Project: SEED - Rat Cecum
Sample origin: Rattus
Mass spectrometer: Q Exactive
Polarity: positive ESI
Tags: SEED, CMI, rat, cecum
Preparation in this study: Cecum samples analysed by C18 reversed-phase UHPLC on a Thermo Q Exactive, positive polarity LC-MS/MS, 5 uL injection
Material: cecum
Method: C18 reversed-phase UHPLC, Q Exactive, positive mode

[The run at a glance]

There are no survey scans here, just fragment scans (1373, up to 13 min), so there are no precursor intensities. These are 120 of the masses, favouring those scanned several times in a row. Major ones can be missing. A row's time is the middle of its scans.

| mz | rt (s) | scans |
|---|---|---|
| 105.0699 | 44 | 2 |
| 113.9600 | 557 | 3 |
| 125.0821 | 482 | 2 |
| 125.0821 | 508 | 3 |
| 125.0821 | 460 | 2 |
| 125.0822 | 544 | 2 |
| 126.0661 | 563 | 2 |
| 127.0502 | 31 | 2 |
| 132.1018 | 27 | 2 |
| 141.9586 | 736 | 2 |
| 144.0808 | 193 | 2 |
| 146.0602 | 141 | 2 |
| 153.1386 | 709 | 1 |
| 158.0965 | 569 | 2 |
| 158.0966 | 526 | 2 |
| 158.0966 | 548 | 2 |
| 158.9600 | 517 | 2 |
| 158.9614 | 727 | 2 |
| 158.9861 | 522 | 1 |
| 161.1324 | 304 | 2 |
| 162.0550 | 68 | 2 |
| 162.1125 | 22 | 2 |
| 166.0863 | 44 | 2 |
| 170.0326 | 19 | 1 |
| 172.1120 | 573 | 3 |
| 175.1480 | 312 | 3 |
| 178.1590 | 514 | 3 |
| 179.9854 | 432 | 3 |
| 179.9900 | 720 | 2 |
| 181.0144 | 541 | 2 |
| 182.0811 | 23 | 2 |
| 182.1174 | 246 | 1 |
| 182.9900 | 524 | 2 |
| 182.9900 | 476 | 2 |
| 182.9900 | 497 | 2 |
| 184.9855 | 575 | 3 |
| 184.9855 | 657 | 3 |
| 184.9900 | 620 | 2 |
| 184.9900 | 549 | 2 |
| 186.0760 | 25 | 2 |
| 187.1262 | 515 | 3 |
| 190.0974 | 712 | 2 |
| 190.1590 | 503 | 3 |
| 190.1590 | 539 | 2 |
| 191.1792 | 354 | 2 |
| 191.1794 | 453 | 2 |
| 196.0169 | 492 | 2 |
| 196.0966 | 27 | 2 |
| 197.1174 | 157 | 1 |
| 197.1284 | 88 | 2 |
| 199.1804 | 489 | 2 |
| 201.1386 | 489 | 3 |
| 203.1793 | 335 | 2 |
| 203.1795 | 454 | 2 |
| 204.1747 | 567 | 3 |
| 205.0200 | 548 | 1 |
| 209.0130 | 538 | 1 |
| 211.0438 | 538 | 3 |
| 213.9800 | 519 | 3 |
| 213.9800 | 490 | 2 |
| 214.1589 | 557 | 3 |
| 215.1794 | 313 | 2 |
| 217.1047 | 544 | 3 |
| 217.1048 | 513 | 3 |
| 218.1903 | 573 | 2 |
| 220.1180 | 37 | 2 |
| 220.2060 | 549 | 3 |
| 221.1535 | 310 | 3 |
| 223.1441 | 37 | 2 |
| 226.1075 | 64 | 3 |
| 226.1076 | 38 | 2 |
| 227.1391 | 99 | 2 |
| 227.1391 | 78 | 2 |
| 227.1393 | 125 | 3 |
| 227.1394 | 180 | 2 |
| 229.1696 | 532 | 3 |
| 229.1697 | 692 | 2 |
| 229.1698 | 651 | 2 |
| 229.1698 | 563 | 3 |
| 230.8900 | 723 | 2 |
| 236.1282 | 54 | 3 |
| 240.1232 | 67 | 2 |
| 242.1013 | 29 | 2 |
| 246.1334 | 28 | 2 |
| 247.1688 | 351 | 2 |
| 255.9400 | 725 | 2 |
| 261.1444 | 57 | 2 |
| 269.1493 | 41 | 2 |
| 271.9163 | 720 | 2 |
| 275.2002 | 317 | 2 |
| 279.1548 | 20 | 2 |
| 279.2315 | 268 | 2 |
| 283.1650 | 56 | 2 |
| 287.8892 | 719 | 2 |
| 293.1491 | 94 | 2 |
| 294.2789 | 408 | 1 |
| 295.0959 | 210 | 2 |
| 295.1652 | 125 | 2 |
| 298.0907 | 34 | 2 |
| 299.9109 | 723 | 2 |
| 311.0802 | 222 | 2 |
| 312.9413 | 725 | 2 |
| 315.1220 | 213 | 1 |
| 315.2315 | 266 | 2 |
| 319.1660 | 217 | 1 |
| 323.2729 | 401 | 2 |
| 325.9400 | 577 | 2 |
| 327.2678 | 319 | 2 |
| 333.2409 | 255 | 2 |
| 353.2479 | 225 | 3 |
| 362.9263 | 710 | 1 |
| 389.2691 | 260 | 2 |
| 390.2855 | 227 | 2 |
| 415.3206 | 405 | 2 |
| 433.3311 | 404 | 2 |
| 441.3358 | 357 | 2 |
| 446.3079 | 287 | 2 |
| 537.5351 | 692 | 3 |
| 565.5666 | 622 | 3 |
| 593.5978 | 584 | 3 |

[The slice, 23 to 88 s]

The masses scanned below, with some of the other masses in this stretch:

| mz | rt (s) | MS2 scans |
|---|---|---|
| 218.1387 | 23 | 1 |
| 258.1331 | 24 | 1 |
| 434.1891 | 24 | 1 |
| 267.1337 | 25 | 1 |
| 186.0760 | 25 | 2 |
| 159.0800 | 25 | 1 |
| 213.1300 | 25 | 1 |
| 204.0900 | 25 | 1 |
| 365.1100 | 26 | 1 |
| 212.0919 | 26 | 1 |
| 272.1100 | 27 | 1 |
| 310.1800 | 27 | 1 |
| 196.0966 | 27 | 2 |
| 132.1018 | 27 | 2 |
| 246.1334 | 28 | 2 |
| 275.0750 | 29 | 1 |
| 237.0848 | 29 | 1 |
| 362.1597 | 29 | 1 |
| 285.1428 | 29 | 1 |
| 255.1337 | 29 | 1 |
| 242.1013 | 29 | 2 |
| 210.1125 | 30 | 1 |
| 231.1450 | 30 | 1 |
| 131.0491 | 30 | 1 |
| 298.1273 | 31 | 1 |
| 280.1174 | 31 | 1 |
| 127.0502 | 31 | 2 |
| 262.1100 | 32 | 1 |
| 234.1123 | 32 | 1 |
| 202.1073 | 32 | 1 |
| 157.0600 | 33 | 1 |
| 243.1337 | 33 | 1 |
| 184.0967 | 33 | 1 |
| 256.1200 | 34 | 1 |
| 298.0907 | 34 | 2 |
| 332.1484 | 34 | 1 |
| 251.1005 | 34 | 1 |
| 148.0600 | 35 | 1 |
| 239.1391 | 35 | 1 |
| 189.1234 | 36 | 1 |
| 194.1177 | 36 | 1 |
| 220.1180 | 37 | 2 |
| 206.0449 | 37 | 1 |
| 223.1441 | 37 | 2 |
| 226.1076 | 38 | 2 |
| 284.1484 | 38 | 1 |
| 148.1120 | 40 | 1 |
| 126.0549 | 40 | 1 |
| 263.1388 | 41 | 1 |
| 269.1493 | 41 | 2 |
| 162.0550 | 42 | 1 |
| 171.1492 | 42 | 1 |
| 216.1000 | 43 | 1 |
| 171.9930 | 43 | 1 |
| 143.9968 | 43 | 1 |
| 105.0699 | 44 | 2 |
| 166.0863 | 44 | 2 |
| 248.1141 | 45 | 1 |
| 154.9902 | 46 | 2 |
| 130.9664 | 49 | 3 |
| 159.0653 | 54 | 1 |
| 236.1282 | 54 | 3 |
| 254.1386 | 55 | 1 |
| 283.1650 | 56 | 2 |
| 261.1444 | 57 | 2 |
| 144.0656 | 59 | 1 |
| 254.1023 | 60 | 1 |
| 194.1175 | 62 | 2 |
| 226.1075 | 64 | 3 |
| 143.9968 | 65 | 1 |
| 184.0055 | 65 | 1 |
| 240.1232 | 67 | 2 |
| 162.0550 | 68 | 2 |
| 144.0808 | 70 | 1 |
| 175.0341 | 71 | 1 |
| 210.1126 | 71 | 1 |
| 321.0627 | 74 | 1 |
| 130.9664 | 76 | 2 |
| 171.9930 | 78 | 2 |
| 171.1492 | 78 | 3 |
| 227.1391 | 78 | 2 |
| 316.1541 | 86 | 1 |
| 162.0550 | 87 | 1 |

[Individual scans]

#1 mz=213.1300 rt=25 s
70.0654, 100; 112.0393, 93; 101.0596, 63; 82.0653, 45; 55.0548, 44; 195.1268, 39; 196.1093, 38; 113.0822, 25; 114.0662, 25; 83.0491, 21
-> Low-mass fragments fit 83.0491 C5H7O+, 55.0548 C4H7+.

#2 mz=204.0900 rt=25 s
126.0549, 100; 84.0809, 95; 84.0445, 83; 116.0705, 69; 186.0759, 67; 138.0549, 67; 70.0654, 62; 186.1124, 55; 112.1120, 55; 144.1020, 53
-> Low-mass fragments fit 138.0549 C7H8NO2+, 112.1120 C7H14N+, 84.0809 C5H10N+, 84.0445 C4H6NO+, 70.0654 C4H8N+. Possible markers: 84.0809 (lysine or pipecolate immonium), 84.0445 (glutamate or glutamine fragment), 70.0654 (proline immonium).

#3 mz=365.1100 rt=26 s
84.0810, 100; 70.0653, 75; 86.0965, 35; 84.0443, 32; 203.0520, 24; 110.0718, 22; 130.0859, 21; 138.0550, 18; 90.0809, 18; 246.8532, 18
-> Candidate ion formulas, none certain: C18H16F3N2O3+ 0.08. Low-mass fragments fit 138.0550 C7H8NO2+, 130.0859 C6H12NO2+, 86.0965 C5H12N+, 84.0810 C5H10N+, 84.0443 C4H6NO+, 70.0653 C4H8N+. Possible markers: 86.0965 (leucine or isoleucine immonium), 84.0810 (lysine or pipecolate immonium), 84.0443 (glutamate or glutamine fragment).

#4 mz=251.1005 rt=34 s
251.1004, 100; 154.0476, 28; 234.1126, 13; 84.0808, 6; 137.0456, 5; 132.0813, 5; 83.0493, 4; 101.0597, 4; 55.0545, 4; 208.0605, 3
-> Ion formula probably C10H16N2NaO4+. A better scan would help confirm this. Estimated probability 0.70.
Peak formulas, by exact mass: 251.1004 precursor; 154.0476 C5H9NNaO3+ loss of C5H7NO; 132.0813 C9H10N+; 101.0597 C5H9O2+ loss of C5H7N2NaO2; 84.0808 C5H10N+ loss of C5H6NNaO4; 83.0493 C5H7O+ loss of C5H9N2NaO3; 55.0545 C4H7+ loss of C6H9N2NaO4

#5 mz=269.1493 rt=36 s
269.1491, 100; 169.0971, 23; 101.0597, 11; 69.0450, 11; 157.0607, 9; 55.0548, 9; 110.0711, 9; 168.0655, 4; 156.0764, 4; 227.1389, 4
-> Ion formula probably C13H21N2O4+. This ion alone may not settle the call. Estimated probability 0.86.
Peak formulas, by exact mass: 269.1491 precursor; 227.1389 C11H19N2O3+ loss of C2H2O; 169.0971 C8H13N2O2+ loss of C5H8O2; 168.0655 C8H10NO3+ loss of C5H11NO; 157.0607 C6H9N2O3+ loss of C7H12O; 101.0597 C5H9O2+ loss of C8H12N2O2; 69.0450 C3H5N2+; 55.0548 C4H7+

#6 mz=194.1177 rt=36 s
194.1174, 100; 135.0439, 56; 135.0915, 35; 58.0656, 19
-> Tentatively (4-carboxyphenyl)methyl-trimethylazanium, C[N+](C)(C)Cc1ccc(C(=O)O)cc1 (C11H16NO2, [M]+). Estimated probability 0.54.
Peak formulas, by exact mass: 194.1174 precursor; 135.0439 C8H7O2+ loss of C3H9N; 58.0656 C3H8N+ loss of C8H8O2
Structure candidates for C11H16NO2 [M]+, most likely first: (4-carboxyphenyl)methyl-trimethylazanium, C[N+](C)(C)Cc1ccc(C(=O)O)cc1: 0.54; (3-carboxyphenyl)methyl-trimethylazanium, C[N+](C)(C)Cc1cccc(C(=O)O)c1: 0.06; none of these: 0.40

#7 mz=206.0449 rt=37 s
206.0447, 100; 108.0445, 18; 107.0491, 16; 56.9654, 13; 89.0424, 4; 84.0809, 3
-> Ion formula probably C10H8NO4+. A better scan would help confirm this. Estimated probability 0.88.
Peak formulas, by exact mass: 206.0447 precursor; 108.0445 C6H6NO+ loss of C4H2O3; 107.0491 C7H7O+ loss of C3HNO3

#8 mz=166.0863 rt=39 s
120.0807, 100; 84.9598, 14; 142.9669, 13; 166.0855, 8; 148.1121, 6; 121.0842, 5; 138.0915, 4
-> [M+H]+ of C9H11NO2, probably Phenylalanine, NC(Cc1ccccc1)C(=O)O. Estimated probability 0.89.
Peak formulas, by exact mass: 166.0855 precursor; 138.0915 C8H12NO+ loss of CO; 120.0807 C8H10N+ phenylalanine immonium
Structure candidates for C9H11NO2 [M+H]+, most likely first: Phenylalanine, NC(Cc1ccccc1)C(=O)O: 0.89; none of these: 0.11

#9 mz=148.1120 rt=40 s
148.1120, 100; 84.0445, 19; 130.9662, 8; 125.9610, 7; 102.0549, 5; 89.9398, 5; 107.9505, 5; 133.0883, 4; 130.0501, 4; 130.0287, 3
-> Ion formula C10H14N+; adduct and structure open. This ion alone may not settle the call.

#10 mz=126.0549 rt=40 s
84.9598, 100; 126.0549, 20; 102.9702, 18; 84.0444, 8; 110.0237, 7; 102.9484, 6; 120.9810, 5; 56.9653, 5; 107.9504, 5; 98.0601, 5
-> Ion formula C6H8NO2+; adduct and structure open. A better scan would help confirm this. Some main peaks are unassigned, so the spectrum may be mixed.

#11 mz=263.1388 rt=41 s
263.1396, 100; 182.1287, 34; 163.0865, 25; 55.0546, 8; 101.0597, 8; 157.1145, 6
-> Ion formula C14H19N2O3+; adduct and structure open. A better scan would help confirm this. Estimated probability 0.92.
Peak formulas, by exact mass: 263.1396 precursor; 163.0865 C9H11N2O+ loss of C5H8O2; 101.0597 C5H9O2+ loss of C9H10N2O; 55.0546 C4H7+

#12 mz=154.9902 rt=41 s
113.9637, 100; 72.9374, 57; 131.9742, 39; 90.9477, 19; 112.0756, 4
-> Reads as inorganic or metal-containing ion. Estimated probability 0.80.

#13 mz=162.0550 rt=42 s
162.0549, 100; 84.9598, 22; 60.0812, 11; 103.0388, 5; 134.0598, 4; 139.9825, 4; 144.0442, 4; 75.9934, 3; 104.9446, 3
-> Ion formula C9H8NO2+; adduct and structure open.

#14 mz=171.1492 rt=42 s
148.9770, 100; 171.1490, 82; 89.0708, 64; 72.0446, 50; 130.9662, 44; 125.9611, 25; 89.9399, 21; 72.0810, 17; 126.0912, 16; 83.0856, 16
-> Ion formula probably C9H19N2O+.

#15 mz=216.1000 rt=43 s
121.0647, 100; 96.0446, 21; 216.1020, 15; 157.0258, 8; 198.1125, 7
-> Likely formula C13H13NO2 ([M+H]+, ion C13H14NO2+). Estimated probability 0.86.
Peak formulas, by exact mass: 216.1020 precursor; 121.0647 C8H9O+ loss of C5H5NO; 96.0446 C5H6NO+ loss of C8H8O

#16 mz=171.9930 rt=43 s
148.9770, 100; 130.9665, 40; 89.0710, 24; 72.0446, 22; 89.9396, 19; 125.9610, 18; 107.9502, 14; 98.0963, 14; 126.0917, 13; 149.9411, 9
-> Reads as inorganic or metal-containing ion. Estimated probability 0.80.

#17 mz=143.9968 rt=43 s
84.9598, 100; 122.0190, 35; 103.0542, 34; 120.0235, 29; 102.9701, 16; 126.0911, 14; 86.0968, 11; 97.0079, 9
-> Reads as inorganic or metal-containing ion. A better scan would help confirm this. Estimated probability 0.78.

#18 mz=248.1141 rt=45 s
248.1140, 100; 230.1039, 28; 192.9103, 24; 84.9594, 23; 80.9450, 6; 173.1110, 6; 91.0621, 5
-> Ion formula probably C11H14N5O2+. A better scan would help confirm this.

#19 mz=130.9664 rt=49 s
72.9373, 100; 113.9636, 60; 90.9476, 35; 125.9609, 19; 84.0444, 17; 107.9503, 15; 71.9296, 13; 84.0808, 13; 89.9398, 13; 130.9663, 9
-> Reads as inorganic or metal-containing ion. Estimated probability 0.80.

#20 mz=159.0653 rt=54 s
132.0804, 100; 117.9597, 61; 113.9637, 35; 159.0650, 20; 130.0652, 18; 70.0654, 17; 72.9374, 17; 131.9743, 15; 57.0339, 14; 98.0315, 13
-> Low-mass fragments fit 57.0339 C3H5O+.

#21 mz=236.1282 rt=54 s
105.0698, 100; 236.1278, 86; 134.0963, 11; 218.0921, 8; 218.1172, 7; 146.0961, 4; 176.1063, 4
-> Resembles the [M+H]+ spectrum of 1-Phenethyl-4-piperidone (O=C1CCN(CCc2ccccc2)CC1, m/z 204.1383); the precursor differs by +O2. Formula C13H17NO3, [M+H]+. Reads as two more oxygens. The scaffold is a hypothesis.
Peak formulas, by exact mass: 236.1278 precursor; 218.1172 C13H16NO2+ loss of H2O; 146.0961 C10H12N+ loss of C3H6O3; 134.0963 C9H12N+ loss of C4H6O3; 105.0698 C8H9+ loss of C5H9NO3

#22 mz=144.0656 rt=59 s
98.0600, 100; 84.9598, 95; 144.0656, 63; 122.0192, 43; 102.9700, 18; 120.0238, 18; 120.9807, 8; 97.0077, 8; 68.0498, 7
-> Ion formula probably C6H10NO3+. The call may need more than this one scan.

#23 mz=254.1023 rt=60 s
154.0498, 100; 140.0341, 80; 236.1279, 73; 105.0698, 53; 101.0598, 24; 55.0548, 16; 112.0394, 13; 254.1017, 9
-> Likely formula C12H15NO5 ([M+H]+, ion C12H16NO5+). Estimated probability 0.81.
Peak formulas, by exact mass: 254.1017 precursor; 154.0498 C7H8NO3+ loss of C5H8O2; 140.0341 C6H6NO3+ loss of C6H10O2; 112.0394 C5H6NO2+ loss of C7H10O3; 105.0698 C8H9+ loss of C4H7NO5; 101.0598 C5H9O2+ loss of C7H7NO3; 55.0548 C4H7+ loss of C8H9NO5

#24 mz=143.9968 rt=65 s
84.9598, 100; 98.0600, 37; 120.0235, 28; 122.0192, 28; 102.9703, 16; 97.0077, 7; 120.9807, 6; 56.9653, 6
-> Reads as inorganic or metal-containing ion. A better scan would help confirm this. Estimated probability 0.78.

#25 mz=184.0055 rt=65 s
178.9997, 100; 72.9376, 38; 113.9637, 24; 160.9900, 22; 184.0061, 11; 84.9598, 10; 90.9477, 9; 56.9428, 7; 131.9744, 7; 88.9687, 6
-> Reads as inorganic or metal-containing ion. Estimated probability 0.80.

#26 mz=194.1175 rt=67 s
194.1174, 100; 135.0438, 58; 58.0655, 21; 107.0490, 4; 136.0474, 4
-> Tentatively (4-carboxyphenyl)methyl-trimethylazanium, C[N+](C)(C)Cc1ccc(C(=O)O)cc1 (C11H16NO2, [M]+). Estimated probability 0.58.
Peak formulas, by exact mass: 194.1174 precursor; 135.0438 C8H7O2+ loss of C3H9N; 107.0490 C7H7O+ loss of C4H9NO; 58.0655 C3H8N+ loss of C8H8O2
Structure candidates for C11H16NO2 [M]+, most likely first: (4-carboxyphenyl)methyl-trimethylazanium, C[N+](C)(C)Cc1ccc(C(=O)O)cc1: 0.58; (3-carboxyphenyl)methyl-trimethylazanium, C[N+](C)(C)Cc1cccc(C(=O)O)c1: 0.06; none of these: 0.36

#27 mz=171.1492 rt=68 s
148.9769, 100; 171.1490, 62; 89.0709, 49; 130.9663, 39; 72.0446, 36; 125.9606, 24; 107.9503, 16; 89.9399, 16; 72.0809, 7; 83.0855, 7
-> Ion formula probably C9H19N2O+. Some main peaks are unassigned, so the spectrum may be mixed.

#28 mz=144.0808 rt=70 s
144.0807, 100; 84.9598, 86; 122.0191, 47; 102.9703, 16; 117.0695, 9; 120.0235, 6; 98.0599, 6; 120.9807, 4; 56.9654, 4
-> Reads as inorganic or metal-containing ion. A better scan would help confirm this. Estimated probability 0.78.

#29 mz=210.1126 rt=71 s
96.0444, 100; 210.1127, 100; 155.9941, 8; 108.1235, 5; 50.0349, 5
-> Likely formula C11H15NO3 ([M+H]+, ion C11H16NO3+). Estimated probability 0.89.
Peak formulas, by exact mass: 210.1127 precursor; 96.0444 C5H6NO+ loss of C6H10O2

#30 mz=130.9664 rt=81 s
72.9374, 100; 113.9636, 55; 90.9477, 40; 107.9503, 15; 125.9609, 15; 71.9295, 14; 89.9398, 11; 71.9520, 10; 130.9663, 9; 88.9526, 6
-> Reads as inorganic or metal-containing ion. Estimated probability 0.80.

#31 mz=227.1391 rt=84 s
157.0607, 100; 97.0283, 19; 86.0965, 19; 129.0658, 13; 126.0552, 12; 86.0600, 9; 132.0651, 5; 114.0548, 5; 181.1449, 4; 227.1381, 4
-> Tentatively pentobarbital, CCCC(C)C1(CC)C(=O)NC(=O)NC1=O (C11H18N2O3, [M+H]+). Estimated probability 0.62.
Peak formulas, by exact mass: 227.1381 precursor; 157.0607 C6H9N2O3+ loss of C5H10; 132.0651 C5H10NO3+ loss of C6H9N; 129.0658 C5H9N2O2+ loss of C6H10O; 126.0552 C6H8NO2+ loss of C5H11NO; 114.0548 C5H8NO2+ loss of C6H11NO; 97.0283 C5H5O2+ loss of C6H14N2O; 86.0965 C5H12N+ loss of C6H7NO3; 86.0600 C4H8NO+ loss of C7H11NO2
Structure candidates for C11H18N2O3 [M+H]+, most likely first: pentobarbital, CCCC(C)C1(CC)C(=O)NC(=O)NC1=O: 0.62; Amobarbital, CCC1(CCC(C)C)C(=O)N=C(O)NC1=O: 0.14; 5-ethyl-5-pentan-3-yl-1,3-diazinane-2,4,6-trione, CCC(CC)C1(CC)C(=O)NC(=O)NC1=O: 0.08; none of these: 0.16

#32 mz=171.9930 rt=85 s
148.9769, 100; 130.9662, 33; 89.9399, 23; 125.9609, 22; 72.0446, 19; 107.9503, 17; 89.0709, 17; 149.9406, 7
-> Reads as inorganic or metal-containing ion. Estimated probability 0.80.

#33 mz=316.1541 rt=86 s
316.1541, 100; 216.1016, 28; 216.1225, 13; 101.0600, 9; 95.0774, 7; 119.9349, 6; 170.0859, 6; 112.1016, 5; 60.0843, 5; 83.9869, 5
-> Likely formula C18H21NO4 ([M+H]+, ion C18H22NO4+). Estimated probability 0.75.
Peak formulas, by exact mass: 316.1541 precursor; 216.1225 C10H18NO4+ loss of C8H4; 216.1016 C13H14NO2+ loss of C5H8O2; 101.0600 C5H9O2+

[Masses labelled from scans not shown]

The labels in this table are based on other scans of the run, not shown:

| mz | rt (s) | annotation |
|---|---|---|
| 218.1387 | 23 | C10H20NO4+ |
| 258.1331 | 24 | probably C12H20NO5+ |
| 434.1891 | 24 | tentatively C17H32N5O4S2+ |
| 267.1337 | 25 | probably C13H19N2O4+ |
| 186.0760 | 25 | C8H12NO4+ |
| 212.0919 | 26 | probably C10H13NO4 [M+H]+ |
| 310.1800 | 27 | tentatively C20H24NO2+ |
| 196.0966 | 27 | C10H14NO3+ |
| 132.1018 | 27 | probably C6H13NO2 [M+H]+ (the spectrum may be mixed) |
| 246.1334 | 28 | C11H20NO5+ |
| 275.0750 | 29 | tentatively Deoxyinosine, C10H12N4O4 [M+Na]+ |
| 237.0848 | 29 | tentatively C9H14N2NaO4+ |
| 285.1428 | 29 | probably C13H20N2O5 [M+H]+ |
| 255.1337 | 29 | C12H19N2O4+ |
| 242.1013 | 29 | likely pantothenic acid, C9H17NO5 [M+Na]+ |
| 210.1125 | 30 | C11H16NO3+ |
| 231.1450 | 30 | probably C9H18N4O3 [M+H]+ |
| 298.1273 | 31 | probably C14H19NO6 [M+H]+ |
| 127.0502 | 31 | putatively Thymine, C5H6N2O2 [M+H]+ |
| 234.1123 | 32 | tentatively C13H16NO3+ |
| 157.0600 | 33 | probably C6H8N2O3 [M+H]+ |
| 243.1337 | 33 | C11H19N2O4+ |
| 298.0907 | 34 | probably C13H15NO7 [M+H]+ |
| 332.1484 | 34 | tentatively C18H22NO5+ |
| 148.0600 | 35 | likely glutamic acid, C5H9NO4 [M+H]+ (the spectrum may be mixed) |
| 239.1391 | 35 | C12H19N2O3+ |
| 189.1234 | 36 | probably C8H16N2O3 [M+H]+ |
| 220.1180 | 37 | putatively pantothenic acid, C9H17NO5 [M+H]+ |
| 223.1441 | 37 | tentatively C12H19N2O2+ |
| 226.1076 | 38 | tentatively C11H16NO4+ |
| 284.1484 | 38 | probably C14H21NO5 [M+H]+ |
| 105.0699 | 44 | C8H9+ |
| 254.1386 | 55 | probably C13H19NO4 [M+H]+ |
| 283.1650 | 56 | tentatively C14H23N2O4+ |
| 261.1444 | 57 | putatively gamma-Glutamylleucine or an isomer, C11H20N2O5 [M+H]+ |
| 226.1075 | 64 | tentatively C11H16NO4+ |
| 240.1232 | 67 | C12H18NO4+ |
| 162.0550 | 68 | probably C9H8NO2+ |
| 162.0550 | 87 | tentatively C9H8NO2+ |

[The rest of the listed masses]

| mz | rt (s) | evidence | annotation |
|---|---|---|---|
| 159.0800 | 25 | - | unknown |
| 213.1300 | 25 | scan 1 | unknown |
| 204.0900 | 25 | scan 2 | unknown |
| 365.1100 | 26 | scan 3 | unknown |
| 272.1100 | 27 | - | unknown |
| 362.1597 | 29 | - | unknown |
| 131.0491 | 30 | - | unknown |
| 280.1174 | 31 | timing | probably [M+H-H2O]+ of the molecule that gives 298.1273 (C14H19NO6) |
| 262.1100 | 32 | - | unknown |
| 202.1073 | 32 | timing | probably [M+H-H2O]+ of the molecule that gives 220.1180 (putatively pantothenic acid) |
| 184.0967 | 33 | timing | probably [M+H-2H2O]+ of the molecule that gives 220.1180 (putatively pantothenic acid) |
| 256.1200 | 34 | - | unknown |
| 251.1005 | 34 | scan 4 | tentatively C10H16N2NaO4+ |
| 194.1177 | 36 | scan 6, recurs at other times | tentatively (4-carboxyphenyl)methyl-trimethylazanium, C11H16NO2 [M]+, usually a lab contaminant (perhaps background, or a peak's tail) |
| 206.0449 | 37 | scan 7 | tentatively C10H8NO4+ |
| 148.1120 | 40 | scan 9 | probably C10H14N+ |
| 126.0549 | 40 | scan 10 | probably C6H8NO2+ (the spectrum may be mixed) |
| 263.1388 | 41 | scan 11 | probably C14H19N2O3+ |
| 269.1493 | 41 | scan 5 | tentatively C13H21N2O4+ |
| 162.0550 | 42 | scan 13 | probably C9H8NO2+ |
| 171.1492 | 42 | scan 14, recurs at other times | tentatively C9H19N2O+ (perhaps background, or a peak's tail) |
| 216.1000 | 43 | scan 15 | probably C13H13NO2 [M+H]+ |
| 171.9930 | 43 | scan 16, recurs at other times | probably an inorganic or metal-containing ion (perhaps background, or a peak's tail) |
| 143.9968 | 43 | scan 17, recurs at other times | probably an inorganic or metal-containing ion (perhaps background, or a peak's tail) |
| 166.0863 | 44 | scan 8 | likely Phenylalanine, C9H11NO2 [M+H]+ |
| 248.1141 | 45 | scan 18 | tentatively C11H14N5O2+ |
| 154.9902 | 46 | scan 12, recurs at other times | probably an inorganic or metal-containing ion (perhaps background, or a peak's tail) |
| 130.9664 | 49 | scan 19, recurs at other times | probably an inorganic or metal-containing ion (perhaps background, or a peak's tail) |
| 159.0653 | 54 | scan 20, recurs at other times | unknown (perhaps background, or a peak's tail) |
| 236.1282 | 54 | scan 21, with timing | probably [M+H-H2O]+ of the molecule that gives 254.1386 (C13H19NO4) |
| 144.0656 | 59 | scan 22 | tentatively C6H10NO3+ |
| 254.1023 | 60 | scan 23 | probably C12H15NO5 [M+H]+ |
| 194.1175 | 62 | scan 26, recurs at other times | tentatively (4-carboxyphenyl)methyl-trimethylazanium, C11H16NO2 [M]+, usually a lab contaminant (perhaps background, or a peak's tail) |
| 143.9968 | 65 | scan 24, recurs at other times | probably an inorganic or metal-containing ion (perhaps background, or a peak's tail) |
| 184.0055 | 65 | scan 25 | probably an inorganic or metal-containing ion |
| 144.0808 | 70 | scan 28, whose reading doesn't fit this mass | unknown |
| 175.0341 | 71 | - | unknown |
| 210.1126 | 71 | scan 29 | probably C11H15NO3 [M+H]+ |
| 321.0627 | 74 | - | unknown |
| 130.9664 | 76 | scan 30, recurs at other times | probably an inorganic or metal-containing ion (perhaps background, or a peak's tail) |
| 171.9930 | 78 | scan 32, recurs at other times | probably an inorganic or metal-containing ion (perhaps background, or a peak's tail) |
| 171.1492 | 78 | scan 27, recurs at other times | tentatively C9H19N2O+ (the spectrum may be mixed) (perhaps background, or a peak's tail) |
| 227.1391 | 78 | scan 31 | tentatively pentobarbital, C11H18N2O3 [M+H]+ |
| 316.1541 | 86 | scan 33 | probably C18H21NO4 [M+H]+ |

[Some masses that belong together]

- At 31 s, 2 masses probably come from one molecule, C14H19NO6: 298.1273 [M+H]+ and 280.1174 [M+H-H2O]+.
- At 37 s, 3 masses probably come from one molecule, putatively pantothenic acid (C9H17NO5): 220.1180 [M+H]+, 202.1073 [M+H-H2O]+ and 184.0967 [M+H-2H2O]+.
- At 55 s, 2 masses probably come from one molecule, C13H19NO4: 254.1386 [M+H]+ and 236.1282 [M+H-H2O]+.